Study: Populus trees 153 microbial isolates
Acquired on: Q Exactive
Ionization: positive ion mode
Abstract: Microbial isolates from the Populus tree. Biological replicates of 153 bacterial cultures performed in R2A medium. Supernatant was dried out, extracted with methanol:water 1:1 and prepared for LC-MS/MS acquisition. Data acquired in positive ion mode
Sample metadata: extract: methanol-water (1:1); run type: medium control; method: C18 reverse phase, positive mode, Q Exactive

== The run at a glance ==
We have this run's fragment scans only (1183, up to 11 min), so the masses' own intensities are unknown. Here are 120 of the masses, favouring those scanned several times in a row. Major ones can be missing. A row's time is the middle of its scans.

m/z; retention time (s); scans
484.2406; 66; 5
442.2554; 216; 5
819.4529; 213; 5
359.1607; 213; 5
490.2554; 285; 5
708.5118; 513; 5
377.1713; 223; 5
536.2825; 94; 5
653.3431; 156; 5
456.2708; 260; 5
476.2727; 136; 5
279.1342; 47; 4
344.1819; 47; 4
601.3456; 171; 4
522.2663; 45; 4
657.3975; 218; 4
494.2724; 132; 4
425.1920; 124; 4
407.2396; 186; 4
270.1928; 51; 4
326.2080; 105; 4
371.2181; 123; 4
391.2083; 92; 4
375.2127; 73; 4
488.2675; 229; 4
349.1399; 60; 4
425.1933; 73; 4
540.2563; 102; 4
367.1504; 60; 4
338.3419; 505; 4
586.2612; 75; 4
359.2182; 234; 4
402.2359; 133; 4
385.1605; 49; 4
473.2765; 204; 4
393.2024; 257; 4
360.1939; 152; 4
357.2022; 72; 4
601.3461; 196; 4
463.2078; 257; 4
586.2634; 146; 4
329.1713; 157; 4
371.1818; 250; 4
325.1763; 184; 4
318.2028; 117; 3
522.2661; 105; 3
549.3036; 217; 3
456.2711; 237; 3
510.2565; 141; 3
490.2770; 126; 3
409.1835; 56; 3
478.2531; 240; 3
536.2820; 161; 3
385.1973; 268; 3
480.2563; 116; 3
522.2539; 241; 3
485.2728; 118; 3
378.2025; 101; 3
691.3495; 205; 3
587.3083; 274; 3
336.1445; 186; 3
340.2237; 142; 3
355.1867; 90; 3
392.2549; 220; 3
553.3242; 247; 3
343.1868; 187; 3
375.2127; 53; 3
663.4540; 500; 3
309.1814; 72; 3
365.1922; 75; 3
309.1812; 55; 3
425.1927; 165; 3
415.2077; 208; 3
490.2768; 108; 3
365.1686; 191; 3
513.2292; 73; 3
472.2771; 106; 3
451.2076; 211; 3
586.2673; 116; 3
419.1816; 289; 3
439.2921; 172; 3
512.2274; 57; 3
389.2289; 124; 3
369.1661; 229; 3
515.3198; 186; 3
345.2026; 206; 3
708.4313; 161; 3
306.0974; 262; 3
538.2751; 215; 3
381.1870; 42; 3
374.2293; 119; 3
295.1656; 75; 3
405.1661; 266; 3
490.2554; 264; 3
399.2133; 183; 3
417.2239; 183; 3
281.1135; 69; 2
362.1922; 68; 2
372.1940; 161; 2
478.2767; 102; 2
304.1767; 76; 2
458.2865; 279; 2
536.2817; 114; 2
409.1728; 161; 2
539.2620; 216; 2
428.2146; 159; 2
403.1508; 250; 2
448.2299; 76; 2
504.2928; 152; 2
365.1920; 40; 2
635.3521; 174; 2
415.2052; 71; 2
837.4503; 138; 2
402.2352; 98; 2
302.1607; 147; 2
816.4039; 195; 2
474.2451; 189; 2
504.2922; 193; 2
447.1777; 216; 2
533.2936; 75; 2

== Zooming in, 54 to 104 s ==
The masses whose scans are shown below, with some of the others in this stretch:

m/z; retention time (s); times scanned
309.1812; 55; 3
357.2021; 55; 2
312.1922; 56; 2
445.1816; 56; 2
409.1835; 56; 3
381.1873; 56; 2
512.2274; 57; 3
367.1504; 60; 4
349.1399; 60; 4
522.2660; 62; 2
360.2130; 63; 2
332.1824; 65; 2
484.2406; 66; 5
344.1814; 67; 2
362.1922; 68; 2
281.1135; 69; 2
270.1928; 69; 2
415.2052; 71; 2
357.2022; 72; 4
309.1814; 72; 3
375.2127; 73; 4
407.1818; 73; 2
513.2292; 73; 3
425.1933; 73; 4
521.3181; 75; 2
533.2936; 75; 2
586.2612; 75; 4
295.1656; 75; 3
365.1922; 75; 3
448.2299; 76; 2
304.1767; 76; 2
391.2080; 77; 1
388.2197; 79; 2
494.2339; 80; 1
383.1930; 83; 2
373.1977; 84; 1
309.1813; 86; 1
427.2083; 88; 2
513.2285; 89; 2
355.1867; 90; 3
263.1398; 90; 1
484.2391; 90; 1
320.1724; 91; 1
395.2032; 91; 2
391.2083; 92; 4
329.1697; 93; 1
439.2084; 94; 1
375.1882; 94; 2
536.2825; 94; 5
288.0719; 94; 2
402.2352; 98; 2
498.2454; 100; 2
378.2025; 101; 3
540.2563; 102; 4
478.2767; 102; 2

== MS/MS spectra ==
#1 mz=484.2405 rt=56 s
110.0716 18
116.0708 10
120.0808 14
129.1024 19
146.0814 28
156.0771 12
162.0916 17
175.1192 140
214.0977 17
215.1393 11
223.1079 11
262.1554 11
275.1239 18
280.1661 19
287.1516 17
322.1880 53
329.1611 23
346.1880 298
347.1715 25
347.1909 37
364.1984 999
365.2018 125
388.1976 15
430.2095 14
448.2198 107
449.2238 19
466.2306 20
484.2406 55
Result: Best ion formula, uncertain: C21H34N5O8+. A better scan would help confirm this. (p = 0.65).
Peaks: m/z 175.1192 C6H15N4O2+; m/z 322.1880 C15H24N5O3+ (C6H10O5 lost); m/z 346.1880 C17H24N5O3+ (C4H10O5 lost); m/z 364.1984 C17H26N5O4+ (C4H8O4 lost); m/z 448.2198 C21H30N5O6+ (2 H2O lost); m/z 484.2406 C21H34N5O8+ precursor

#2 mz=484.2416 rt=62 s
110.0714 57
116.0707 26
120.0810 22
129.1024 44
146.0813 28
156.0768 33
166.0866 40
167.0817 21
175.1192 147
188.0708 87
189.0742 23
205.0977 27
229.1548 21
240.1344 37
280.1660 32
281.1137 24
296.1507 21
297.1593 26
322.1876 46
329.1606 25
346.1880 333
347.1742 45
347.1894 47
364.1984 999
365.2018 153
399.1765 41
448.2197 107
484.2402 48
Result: Best ion formula, uncertain: C21H34N5O8+. A better scan would help confirm this. (p = 0.69).
Peaks: m/z 110.0714 C5H8N3+; m/z 175.1192 C6H15N4O2+; m/z 188.0708 C11H10NO2+; m/z 322.1876 C15H24N5O3+ (C6H10O5 lost); m/z 346.1880 C17H24N5O3+ (C4H10O5 lost); m/z 364.1984 C17H26N5O4+ (C4H8O4 lost); m/z 399.1765 C18H27N2O8+ (C3H7N3 lost); m/z 448.2197 C21H30N5O6+ (2 H2O lost); m/z 484.2402 C21H34N5O8+ precursor

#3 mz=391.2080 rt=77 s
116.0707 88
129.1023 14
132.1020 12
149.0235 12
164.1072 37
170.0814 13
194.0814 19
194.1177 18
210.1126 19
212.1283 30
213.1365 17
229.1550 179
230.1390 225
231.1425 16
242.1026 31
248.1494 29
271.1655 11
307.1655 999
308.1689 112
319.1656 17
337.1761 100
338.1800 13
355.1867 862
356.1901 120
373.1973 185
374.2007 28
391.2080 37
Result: Best ion formula, uncertain: C17H31N2O8+. (p = 0.76).
Peaks: m/z 116.0707 C5H10NO2+; m/z 229.1550 C11H21N2O3+ (C6H10O5 lost); m/z 230.1390 C11H20NO4+ (C6H11NO4 lost); m/z 307.1655 C16H23N2O4+; m/z 337.1761 C17H25N2O5+ (3 H2O lost); m/z 355.1867 C17H27N2O6+ (2 H2O lost); m/z 373.1973 C17H29N2O7+ (H2O lost); m/z 391.2080 C17H31N2O8+ precursor

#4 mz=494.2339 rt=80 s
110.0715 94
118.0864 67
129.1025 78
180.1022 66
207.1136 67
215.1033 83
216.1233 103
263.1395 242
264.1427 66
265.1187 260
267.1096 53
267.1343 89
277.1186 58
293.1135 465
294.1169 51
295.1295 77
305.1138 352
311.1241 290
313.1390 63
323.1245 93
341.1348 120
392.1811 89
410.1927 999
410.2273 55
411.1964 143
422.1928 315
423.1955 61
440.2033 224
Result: Best ion formula, uncertain: C20H36N3O11+. (p = 0.70).
Peaks: m/z 110.0715 C5H8N3+; m/z 118.0864 C5H12NO2+; m/z 180.1022 C10H14NO2+; m/z 207.1136 C11H15N2O2+; m/z 215.1033 C9H15N2O4+; m/z 216.1233 C10H18NO4+; m/z 263.1395 C14H19N2O3+; m/z 265.1187 C13H17N2O4+; m/z 267.1343 C13H19N2O4+; m/z 313.1390 C14H21N2O6+ (C6H15NO5 lost); m/z 392.1811 C19H26N3O6+; m/z 410.1927 C19H28N3O7+; m/z 422.1928 C20H28N3O7+; m/z 440.2033 C20H30N3O8+ (3 H2O lost)
Chance of each structure for C20H35N3O11 [M+H]+: CC(C)C(NC(=O)C(CC(=O)O)NC(=O)C(NCC(=O)C(O)C(O)C(O)CO)C(C)C)C(=O)O (in silico): 13%; other: 87%

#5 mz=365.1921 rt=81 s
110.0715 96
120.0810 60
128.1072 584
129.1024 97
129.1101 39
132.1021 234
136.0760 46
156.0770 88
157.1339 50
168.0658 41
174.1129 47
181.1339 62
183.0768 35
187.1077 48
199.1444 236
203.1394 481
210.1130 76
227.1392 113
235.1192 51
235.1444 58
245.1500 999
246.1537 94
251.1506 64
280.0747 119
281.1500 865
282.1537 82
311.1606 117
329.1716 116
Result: Ion C15H29N2O8+, likely [M+H]+ of C15H28N2O8; structure open. (p = 0.90).
Peaks: m/z 128.1072 C7H14NO+; m/z 132.1021 C6H14NO2+; m/z 136.0760 C8H10NO+; m/z 157.1339 C8H17N2O+; m/z 168.0658 C8H10NO3+; m/z 174.1129 C8H16NO3+ (C7H13NO5 lost); m/z 181.1339 C10H17N2O+ (C5H12O7 lost); m/z 187.1077 C8H15N2O3+ (C7H14O5 lost); m/z 199.1444 C10H19N2O2+ (C5H10O6 lost); m/z 203.1394 C9H19N2O3+ (C6H10O5 lost); m/z 227.1392 C11H19N2O3+ (C4H10O5 lost); m/z 235.1444 C13H19N2O2+; m/z 245.1500 C11H21N2O4+ (C4H8O4 lost); m/z 281.1500 C14H21N2O4+; m/z 311.1606 C15H23N2O5+ (3 H2O lost); m/z 329.1716 C15H25N2O6+ (2 H2O lost)

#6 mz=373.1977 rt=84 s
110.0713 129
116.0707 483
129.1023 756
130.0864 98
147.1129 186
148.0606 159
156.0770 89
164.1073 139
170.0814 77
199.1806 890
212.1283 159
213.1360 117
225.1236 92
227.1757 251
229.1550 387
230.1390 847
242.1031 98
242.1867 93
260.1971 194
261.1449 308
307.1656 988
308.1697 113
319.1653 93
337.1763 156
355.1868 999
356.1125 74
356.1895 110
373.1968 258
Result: Ion C17H29N2O7+, likely [M+H]+ of C17H28N2O7; structure open. (p = 0.87).
Peaks: m/z 116.0707 C5H10NO2+; m/z 130.0864 C6H12NO2+; m/z 147.1129 C6H15N2O2+; m/z 148.0606 C5H10NO4+; m/z 164.1073 C10H14NO+; m/z 170.0814 C8H12NO3+; m/z 199.1806 C11H23N2O+ (C6H6O6 lost); m/z 212.1283 C11H18NO3+ (C6H11NO4 lost); m/z 225.1236 C11H17N2O3+ (C6H12O4 lost); m/z 227.1757 C12H23N2O2+ (C5H6O5 lost); m/z 229.1550 C11H21N2O3+ (C6H8O4 lost); m/z 230.1390 C11H20NO4+ (C6H9NO3 lost); m/z 242.1031 C11H16NO5+ (C6H13NO2 lost); m/z 261.1449 C11H21N2O5+ (C6H8O2 lost); m/z 307.1656 C16H23N2O4+; m/z 319.1653 C17H23N2O4+ (3 H2O lost); m/z 337.1763 C17H25N2O5+ (2 H2O lost); m/z 355.1868 C17H27N2O6+ (H2O lost); m/z 373.1968 C17H29N2O7+ precursor

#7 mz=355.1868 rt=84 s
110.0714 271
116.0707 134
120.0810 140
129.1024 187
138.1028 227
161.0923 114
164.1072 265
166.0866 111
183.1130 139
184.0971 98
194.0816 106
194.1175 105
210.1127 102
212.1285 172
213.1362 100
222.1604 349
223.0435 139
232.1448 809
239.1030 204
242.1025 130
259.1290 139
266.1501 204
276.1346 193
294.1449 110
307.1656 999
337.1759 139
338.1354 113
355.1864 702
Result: Best ion formula, uncertain: C17H27N2O6+. A better scan would help confirm this. (p = 0.72).
Peaks: m/z 116.0707 C5H10NO2+; m/z 161.0923 C6H13N2O3+ (C11H14O3 lost); m/z 164.1072 C10H14NO+ (C7H13NO5 lost); m/z 166.0866 C9H12NO2+ (C8H15NO4 lost); m/z 183.1130 C9H15N2O2+ (C8H12O4 lost); m/z 184.0971 C9H14NO3+ (C8H13NO3 lost); m/z 194.0816 C10H12NO3+ (C7H15NO3 lost); m/z 194.1175 C11H16NO2+ (C6H11NO4 lost); m/z 210.1127 C11H16NO3+ (C6H11NO3 lost); m/z 212.1285 C11H18NO3+ (C6H9NO3 lost); m/z 239.1030 C11H15N2O4+ (C6H12O2 lost); m/z 242.1025 C11H16NO5+ (C6H11NO lost); m/z 259.1290 C11H19N2O5+ (C6H8O lost); m/z 307.1656 C16H23N2O4+ (CH4O2 lost); m/z 337.1759 C17H25N2O5+ (H2O lost); m/z 355.1864 C17H27N2O6+ precursor

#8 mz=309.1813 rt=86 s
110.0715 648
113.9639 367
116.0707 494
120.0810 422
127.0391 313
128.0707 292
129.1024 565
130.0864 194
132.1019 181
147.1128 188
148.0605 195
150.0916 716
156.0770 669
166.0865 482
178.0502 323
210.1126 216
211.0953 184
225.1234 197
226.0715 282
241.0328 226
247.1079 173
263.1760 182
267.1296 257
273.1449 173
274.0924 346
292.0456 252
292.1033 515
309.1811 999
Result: Best ion formula, uncertain: C16H25N2O4+. (p = 0.79).
Peaks: m/z 116.0707 C5H10NO2+ (C11H15NO2 lost); m/z 127.0391 C6H7O3+ (C10H18N2O lost); m/z 128.0707 C6H10NO2+ (C10H15NO2 lost); m/z 130.0864 C6H12NO2+ (C10H13NO2 lost); m/z 132.1019 C6H14NO2+ (C10H11NO2 lost); m/z 147.1128 C6H15N2O2+ (C10H10O2 lost); m/z 148.0605 C5H10NO4+ (C11H15N lost); m/z 150.0916 C9H12NO+ (C7H13NO3 lost); m/z 166.0865 C9H12NO2+ (C7H13NO2 lost); m/z 178.0502 C9H8NO3+ (C7H17NO lost); m/z 210.1126 C11H16NO3+ (C5H9NO lost); m/z 225.1234 C11H17N2O3+ (C5H8O lost); m/z 247.1079 C13H15N2O3+; m/z 263.1760 C15H23N2O2+ (CH2O2 lost); m/z 309.1811 C16H25N2O4+ precursor

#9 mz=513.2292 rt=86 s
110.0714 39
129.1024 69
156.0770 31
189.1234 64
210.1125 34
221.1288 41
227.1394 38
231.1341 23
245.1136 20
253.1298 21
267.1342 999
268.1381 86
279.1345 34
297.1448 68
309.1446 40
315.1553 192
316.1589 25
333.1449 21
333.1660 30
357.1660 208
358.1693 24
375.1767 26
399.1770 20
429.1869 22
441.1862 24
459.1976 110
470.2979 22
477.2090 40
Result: Precursor loses 3 H2O to 459.1976. Formula: undetermined. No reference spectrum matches.

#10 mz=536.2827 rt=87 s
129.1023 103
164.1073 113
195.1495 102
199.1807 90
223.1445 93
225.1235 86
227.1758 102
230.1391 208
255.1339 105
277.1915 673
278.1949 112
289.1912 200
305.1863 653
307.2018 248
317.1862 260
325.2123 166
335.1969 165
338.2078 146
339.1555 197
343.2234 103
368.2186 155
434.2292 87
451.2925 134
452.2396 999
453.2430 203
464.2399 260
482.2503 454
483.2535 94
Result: Precursor loses 3 H2O to 482.2503. By mass alone: 164.1073 C10H14NO+. Formula: undetermined. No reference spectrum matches.

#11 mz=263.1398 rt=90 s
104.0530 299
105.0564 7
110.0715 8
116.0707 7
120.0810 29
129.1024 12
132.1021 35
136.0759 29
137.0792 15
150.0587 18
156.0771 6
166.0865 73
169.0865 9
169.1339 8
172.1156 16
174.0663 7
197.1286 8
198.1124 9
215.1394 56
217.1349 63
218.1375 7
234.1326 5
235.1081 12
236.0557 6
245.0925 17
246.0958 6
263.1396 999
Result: Best ion formula, uncertain: C14H19N2O3+. A better scan would help confirm this.

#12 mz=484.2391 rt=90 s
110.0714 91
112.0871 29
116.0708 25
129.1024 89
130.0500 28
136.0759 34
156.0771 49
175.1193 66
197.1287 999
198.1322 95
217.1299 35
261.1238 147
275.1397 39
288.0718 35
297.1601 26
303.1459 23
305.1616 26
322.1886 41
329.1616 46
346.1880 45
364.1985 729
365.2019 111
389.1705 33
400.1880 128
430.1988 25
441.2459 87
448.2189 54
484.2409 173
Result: Best ion formula, uncertain: C21H34N5O8+. A better scan would help confirm this. (p = 0.55).
Peaks: m/z 110.0714 C5H8N3+; m/z 156.0771 C6H10N3O2+; m/z 175.1193 C6H15N4O2+; m/z 197.1287 C10H17N2O2+; m/z 261.1238 C14H17N2O3+; m/z 322.1886 C15H24N5O3+ (C6H10O5 lost); m/z 346.1880 C17H24N5O3+ (C4H10O5 lost); m/z 364.1985 C17H26N5O4+ (C4H8O4 lost); m/z 448.2189 C21H30N5O6+ (2 H2O lost); m/z 484.2409 C21H34N5O8+ precursor

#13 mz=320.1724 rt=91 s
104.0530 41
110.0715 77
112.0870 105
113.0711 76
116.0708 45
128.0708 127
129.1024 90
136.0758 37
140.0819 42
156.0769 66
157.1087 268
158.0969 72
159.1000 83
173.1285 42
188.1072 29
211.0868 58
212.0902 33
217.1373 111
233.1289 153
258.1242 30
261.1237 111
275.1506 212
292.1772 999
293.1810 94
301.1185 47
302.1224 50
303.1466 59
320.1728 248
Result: Precursor loses CO to 292.1772, CH3NO to 275.1506. Candidate ion formulas, none certain: C15H22N5O3+, score 0.55. Top candidate: [M+H]+ of C15H21N5O3. Assuming C15H22N5O3+: assigned ions: 303.1466 C15H19N4O3+, 292.1772 C14H22N5O2+, 275.1506 C14H19N4O2+, 261.1237 C14H17N2O3+, 233.1289 C13H17N2O2+, 211.0868 C13H11N2O+, 173.1285 C8H17N2O2+, 158.0969 C11H12N+, 157.1087 C6H13N4O+, 156.0769 C6H10N3O2+, 140.0819 C6H10N3O+, 128.0708 C6H10NO2+, 116.0708 C5H10NO2+, 113.0711 C5H9N2O+, 112.0870 C5H10N3+, 110.0715 C5H8N3+. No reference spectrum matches.

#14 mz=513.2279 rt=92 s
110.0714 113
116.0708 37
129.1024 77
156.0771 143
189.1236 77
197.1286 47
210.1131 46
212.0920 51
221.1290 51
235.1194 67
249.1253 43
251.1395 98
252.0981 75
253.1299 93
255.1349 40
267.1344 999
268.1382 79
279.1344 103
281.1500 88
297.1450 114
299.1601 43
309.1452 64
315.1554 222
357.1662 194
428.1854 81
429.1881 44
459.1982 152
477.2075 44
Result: By mass alone: 156.0771 C6H10N3O2+, 110.0714 C5H8N3+. Formula: undetermined. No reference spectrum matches.

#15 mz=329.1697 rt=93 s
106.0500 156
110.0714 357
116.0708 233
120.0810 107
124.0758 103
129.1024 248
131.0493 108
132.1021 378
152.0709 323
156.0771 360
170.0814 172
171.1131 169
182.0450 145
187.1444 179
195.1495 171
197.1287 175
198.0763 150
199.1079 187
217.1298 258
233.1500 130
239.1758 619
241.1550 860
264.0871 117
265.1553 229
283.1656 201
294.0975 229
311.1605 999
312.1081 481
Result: Ion C15H25N2O6+, likely [M+H]+ of C15H24N2O6; structure open. (p = 0.81).
Peaks: m/z 106.0500 C3H8NO3+; m/z 116.0708 C5H10NO2+; m/z 124.0758 C7H10NO+; m/z 131.0493 C9H7O+; m/z 132.1021 C6H14NO2+ (C9H11NO4 lost); m/z 152.0709 C8H10NO2+ (C7H15NO4 lost); m/z 170.0814 C8H12NO3+ (C7H13NO3 lost); m/z 171.1131 C8H15N2O2+ (C7H10O4 lost); m/z 182.0450 C8H8NO4+ (C7H17NO2 lost); m/z 187.1444 C9H19N2O2+ (C6H6O4 lost); m/z 195.1495 C11H19N2O+ (C4H6O5 lost); m/z 197.1287 C10H17N2O2+ (C5H8O4 lost); m/z 198.0763 C9H12NO4+ (C6H13NO2 lost); m/z 199.1079 C9H15N2O3+ (C6H10O3 lost); m/z 233.1500 C10H21N2O4+ (C5H4O2 lost); m/z 239.1758 C13H23N2O2+ (C2H2O4 lost); m/z 241.1550 C12H21N2O3+ (C3H4O3 lost); m/z 265.1553 C14H21N2O3+ (CH2O2 + H2O lost); m/z 283.1656 C14H23N2O4+ (CH2O2 lost); m/z 311.1605 C15H23N2O5+ (H2O lost)

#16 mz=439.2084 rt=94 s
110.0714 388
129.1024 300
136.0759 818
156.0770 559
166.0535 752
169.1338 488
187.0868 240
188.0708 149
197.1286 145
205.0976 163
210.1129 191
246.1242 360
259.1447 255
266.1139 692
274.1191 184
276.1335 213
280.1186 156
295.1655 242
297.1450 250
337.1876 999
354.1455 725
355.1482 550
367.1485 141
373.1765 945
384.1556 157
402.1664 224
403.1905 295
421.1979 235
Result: Best ion formula, uncertain: C21H31N2O8+. Another ion of the same compound would help confirm this. (p = 0.78).
Peaks: m/z 136.0759 C8H10NO+; m/z 166.0535 C11H6N2+•; m/z 169.1338 C9H17N2O+; m/z 187.0868 C11H11N2O+; m/z 188.0708 C11H10NO2+; m/z 197.1286 C10H17N2O2+; m/z 205.0976 C11H13N2O2+; m/z 210.1129 C11H16NO3+; m/z 259.1447 C15H19N2O2+ (C6H12O6 lost); m/z 274.1191 C16H18O4+•; m/z 280.1186 C14H18NO5+ (C7H13NO3 lost); m/z 295.1655 C15H23N2O4+ (C6H8O4 lost); m/z 297.1450 C14H21N2O5+ (C7H10O3 lost); m/z 337.1876 C18H27NO5+•; m/z 373.1765 C20H25N2O5+; m/z 421.1979 C21H29N2O7+ (H2O lost)

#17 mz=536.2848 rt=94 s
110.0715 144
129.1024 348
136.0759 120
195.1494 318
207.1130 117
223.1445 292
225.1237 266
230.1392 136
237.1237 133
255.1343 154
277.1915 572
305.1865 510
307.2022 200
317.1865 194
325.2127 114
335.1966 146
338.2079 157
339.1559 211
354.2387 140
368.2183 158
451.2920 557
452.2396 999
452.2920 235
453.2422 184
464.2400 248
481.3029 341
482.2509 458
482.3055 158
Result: By mass alone: 136.0759 C8H10NO+, 110.0715 C5H8N3+. Formula: undetermined. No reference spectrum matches.

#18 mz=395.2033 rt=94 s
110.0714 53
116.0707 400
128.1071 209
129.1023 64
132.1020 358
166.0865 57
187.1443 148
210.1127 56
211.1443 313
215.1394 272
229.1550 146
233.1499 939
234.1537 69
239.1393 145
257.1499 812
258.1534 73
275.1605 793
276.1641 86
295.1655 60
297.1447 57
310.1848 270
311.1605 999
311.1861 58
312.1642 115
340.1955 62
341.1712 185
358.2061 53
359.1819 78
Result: Best ion formula, uncertain: C16H31N2O9+. (p = 0.53).
Peaks: m/z 116.0707 C5H10NO2+; m/z 128.1071 C7H14NO+; m/z 132.1020 C6H14NO2+; m/z 166.0865 C9H12NO2+; m/z 187.1443 C9H19N2O2+; m/z 210.1127 C11H16NO3+; m/z 211.1443 C11H19N2O2+ (C5H12O7 lost); m/z 215.1394 C10H19N2O3+ (C6H12O6 lost); m/z 229.1550 C11H21N2O3+ (C5H10O6 lost); m/z 233.1499 C10H21N2O4+ (C6H10O5 lost); m/z 257.1499 C12H21N2O4+ (C4H10O5 lost); m/z 275.1605 C12H23N2O5+ (C4H8O4 lost); m/z 295.1655 C15H23N2O4+; m/z 297.1447 C14H21N2O5+; m/z 311.1605 C15H23N2O5+; m/z 340.1955 C14H30NO8+ (C2HNO lost); m/z 341.1712 C16H25N2O6+ (3 H2O lost); m/z 359.1819 C16H27N2O7+ (2 H2O lost)

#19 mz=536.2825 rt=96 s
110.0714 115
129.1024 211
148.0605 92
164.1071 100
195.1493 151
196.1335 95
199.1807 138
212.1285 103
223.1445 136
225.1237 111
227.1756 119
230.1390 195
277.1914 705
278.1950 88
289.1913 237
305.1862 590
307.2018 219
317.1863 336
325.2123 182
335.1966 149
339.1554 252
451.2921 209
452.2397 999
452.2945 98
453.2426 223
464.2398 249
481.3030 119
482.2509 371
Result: Precursor loses 3 H2O to 482.2509. By mass alone: 164.1071 C10H14NO+, 148.0605 C5H10NO4+, 110.0714 C5H8N3+. Candidate ion formulas, none certain: C24H38N7O7+, score 0.26. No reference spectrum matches.

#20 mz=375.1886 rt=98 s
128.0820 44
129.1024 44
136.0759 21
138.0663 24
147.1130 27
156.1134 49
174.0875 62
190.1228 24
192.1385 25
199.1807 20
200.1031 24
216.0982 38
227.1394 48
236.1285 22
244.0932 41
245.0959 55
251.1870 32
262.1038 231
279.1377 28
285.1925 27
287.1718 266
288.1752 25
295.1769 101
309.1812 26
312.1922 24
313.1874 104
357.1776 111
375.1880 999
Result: Best ion formula, uncertain: C15H27N4O7+. (p = 0.64).
Peaks: m/z 128.0820 C5H10N3O+; m/z 136.0759 C8H10NO+; m/z 138.0663 C6H8N3O+; m/z 147.1130 C6H15N2O2+; m/z 156.1134 C7H14N3O+; m/z 174.0875 C6H12N3O3+; m/z 190.1228 C12H16NO+ (C3H11N3O6 lost); m/z 192.1385 C12H18NO+ (C3H9N3O6 lost); m/z 199.1807 C11H23N2O+ (C4H4N2O6 lost); m/z 200.1031 C8H14N3O3+ (C7H13NO4 lost); m/z 216.0982 C8H14N3O4+ (C7H13NO3 lost); m/z 227.1394 C11H19N2O3+ (C4H8N2O4 lost); m/z 236.1285 C13H18NO3+ (C2H9N3O4 lost); m/z 244.0932 C9H14N3O5+ (C6H13NO2 lost); m/z 251.1870 C13H23N4O+ (C2H4O6 lost); m/z 262.1038 C9H16N3O6+ (C6H11NO lost); m/z 285.1925 C13H25N4O3+ (C2H2O4 lost); m/z 287.1718 C12H23N4O4+ (C3H4O3 lost); m/z 295.1769 C14H23N4O3+ (CH4O4 lost); m/z 313.1874 C14H25N4O4+ (CH2O3 lost); m/z 357.1776 C15H25N4O6+ (H2O lost); m/z 375.1880 C15H27N4O7+ precursor

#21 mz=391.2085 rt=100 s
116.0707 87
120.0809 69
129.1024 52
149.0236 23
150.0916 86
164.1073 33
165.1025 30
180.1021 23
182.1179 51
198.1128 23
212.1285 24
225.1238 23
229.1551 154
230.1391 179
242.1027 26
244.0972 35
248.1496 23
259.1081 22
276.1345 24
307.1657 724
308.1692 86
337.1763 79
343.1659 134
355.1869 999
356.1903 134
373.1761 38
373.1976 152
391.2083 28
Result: Best ion formula, uncertain: C17H31N2O8+. (p = 0.76).
Peaks: m/z 116.0707 C5H10NO2+; m/z 150.0916 C9H12NO+; m/z 182.1179 C10H16NO2+; m/z 229.1551 C11H21N2O3+ (C6H10O5 lost); m/z 230.1391 C11H20NO4+ (C6H11NO4 lost); m/z 307.1657 C16H23N2O4+; m/z 337.1763 C17H25N2O5+ (3 H2O lost); m/z 355.1869 C17H27N2O6+ (2 H2O lost); m/z 373.1976 C17H29N2O7+ (H2O lost); m/z 391.2083 C17H31N2O8+ precursor

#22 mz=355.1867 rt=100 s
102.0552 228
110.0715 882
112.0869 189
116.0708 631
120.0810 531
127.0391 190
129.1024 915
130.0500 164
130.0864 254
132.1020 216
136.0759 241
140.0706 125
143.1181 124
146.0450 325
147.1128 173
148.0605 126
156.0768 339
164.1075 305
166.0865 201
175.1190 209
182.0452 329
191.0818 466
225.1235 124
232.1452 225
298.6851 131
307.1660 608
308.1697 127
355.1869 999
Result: Best ion formula, uncertain: C17H27N2O6+. A better scan would help confirm this. (p = 0.78).
Peaks: m/z 102.0552 C4H8NO2+; m/z 116.0708 C5H10NO2+; m/z 127.0391 C6H7O3+; m/z 130.0500 C5H8NO3+; m/z 130.0864 C6H12NO2+; m/z 132.1020 C6H14NO2+; m/z 136.0759 C8H10NO+; m/z 140.0706 C7H10NO2+; m/z 143.1181 C7H15N2O+; m/z 146.0450 C5H8NO4+; m/z 147.1128 C6H15N2O2+; m/z 148.0605 C5H10NO4+; m/z 164.1075 C10H14NO+ (C7H13NO5 lost); m/z 166.0865 C9H12NO2+ (C8H15NO4 lost); m/z 182.0452 C8H8NO4+ (C9H19NO2 lost); m/z 191.0818 C10H11N2O2+ (C7H16O4 lost); m/z 225.1235 C11H17N2O3+ (C6H10O3 lost); m/z 232.1452 C15H20O2+•; m/z 307.1660 C16H23N2O4+ (CH4O2 lost); m/z 355.1869 C17H27N2O6+ precursor

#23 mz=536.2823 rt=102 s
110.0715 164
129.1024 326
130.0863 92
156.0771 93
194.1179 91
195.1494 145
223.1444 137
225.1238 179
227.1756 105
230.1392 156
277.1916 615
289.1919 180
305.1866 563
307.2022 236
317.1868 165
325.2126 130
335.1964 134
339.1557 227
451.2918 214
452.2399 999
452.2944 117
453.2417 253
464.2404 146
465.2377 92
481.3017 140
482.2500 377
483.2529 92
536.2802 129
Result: Precursor loses 3 H2O to 482.2500. By mass alone: 156.0771 C6H10N3O2+, 130.0863 C6H12NO2+, 110.0715 C5H8N3+. Commonly read as 110.0715 (histidine immonium), though other structures fit. Formula: undetermined. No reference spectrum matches.

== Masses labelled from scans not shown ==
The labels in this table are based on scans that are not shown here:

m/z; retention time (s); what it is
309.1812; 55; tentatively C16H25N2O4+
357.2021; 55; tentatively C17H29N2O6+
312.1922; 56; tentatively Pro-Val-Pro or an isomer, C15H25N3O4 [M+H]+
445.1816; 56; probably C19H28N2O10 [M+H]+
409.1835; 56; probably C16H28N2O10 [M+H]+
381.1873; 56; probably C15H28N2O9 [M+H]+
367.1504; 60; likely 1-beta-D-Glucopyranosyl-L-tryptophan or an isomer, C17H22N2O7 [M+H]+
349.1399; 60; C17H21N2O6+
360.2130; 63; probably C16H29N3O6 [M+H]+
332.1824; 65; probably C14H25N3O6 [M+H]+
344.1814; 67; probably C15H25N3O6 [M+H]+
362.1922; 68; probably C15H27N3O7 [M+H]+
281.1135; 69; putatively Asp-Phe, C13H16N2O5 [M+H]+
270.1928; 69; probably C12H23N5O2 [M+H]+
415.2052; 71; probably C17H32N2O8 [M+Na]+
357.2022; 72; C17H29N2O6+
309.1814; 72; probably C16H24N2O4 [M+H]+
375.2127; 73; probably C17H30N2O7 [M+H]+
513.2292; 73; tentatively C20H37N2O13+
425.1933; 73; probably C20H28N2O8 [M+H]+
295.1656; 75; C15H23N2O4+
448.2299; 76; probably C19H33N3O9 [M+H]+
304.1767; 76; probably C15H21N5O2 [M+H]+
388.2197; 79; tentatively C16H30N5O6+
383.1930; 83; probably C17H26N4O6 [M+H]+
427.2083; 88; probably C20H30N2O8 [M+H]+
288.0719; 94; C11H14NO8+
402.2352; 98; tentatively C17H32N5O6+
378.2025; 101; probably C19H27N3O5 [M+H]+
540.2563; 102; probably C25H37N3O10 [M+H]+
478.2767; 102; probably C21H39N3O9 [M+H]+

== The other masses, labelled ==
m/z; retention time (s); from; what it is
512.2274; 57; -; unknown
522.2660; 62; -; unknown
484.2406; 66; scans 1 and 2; tentatively C21H34N5O8+
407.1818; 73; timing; probably [M+H-H2O]+ of the molecule that gives 425.1933 (C20H28N2O8)
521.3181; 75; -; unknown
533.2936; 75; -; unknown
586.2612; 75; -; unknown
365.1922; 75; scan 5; probably C15H28N2O8 [M+H]+
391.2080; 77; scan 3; tentatively C17H31N2O8+
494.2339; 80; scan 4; tentatively C20H36N3O11+
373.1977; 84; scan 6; probably C17H28N2O7 [M+H]+
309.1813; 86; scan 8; tentatively C16H25N2O4+
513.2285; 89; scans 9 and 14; unknown
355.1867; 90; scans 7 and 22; tentatively C17H27N2O6+
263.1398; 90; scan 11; tentatively C14H19N2O3+
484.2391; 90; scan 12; tentatively C21H34N5O8+
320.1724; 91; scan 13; unknown
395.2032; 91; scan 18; tentatively C16H31N2O9+
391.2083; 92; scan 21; tentatively C17H31N2O8+
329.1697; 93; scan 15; probably C15H24N2O6 [M+H]+
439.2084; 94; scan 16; tentatively C21H31N2O8+
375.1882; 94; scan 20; tentatively C15H27N4O7+
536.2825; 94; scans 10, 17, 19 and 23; unknown
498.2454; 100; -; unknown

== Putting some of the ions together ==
- At 73 s, 2 masses probably come from one molecule, C20H28N2O8: 425.1933 [M+H]+ and 407.1818 [M+H-H2O]+.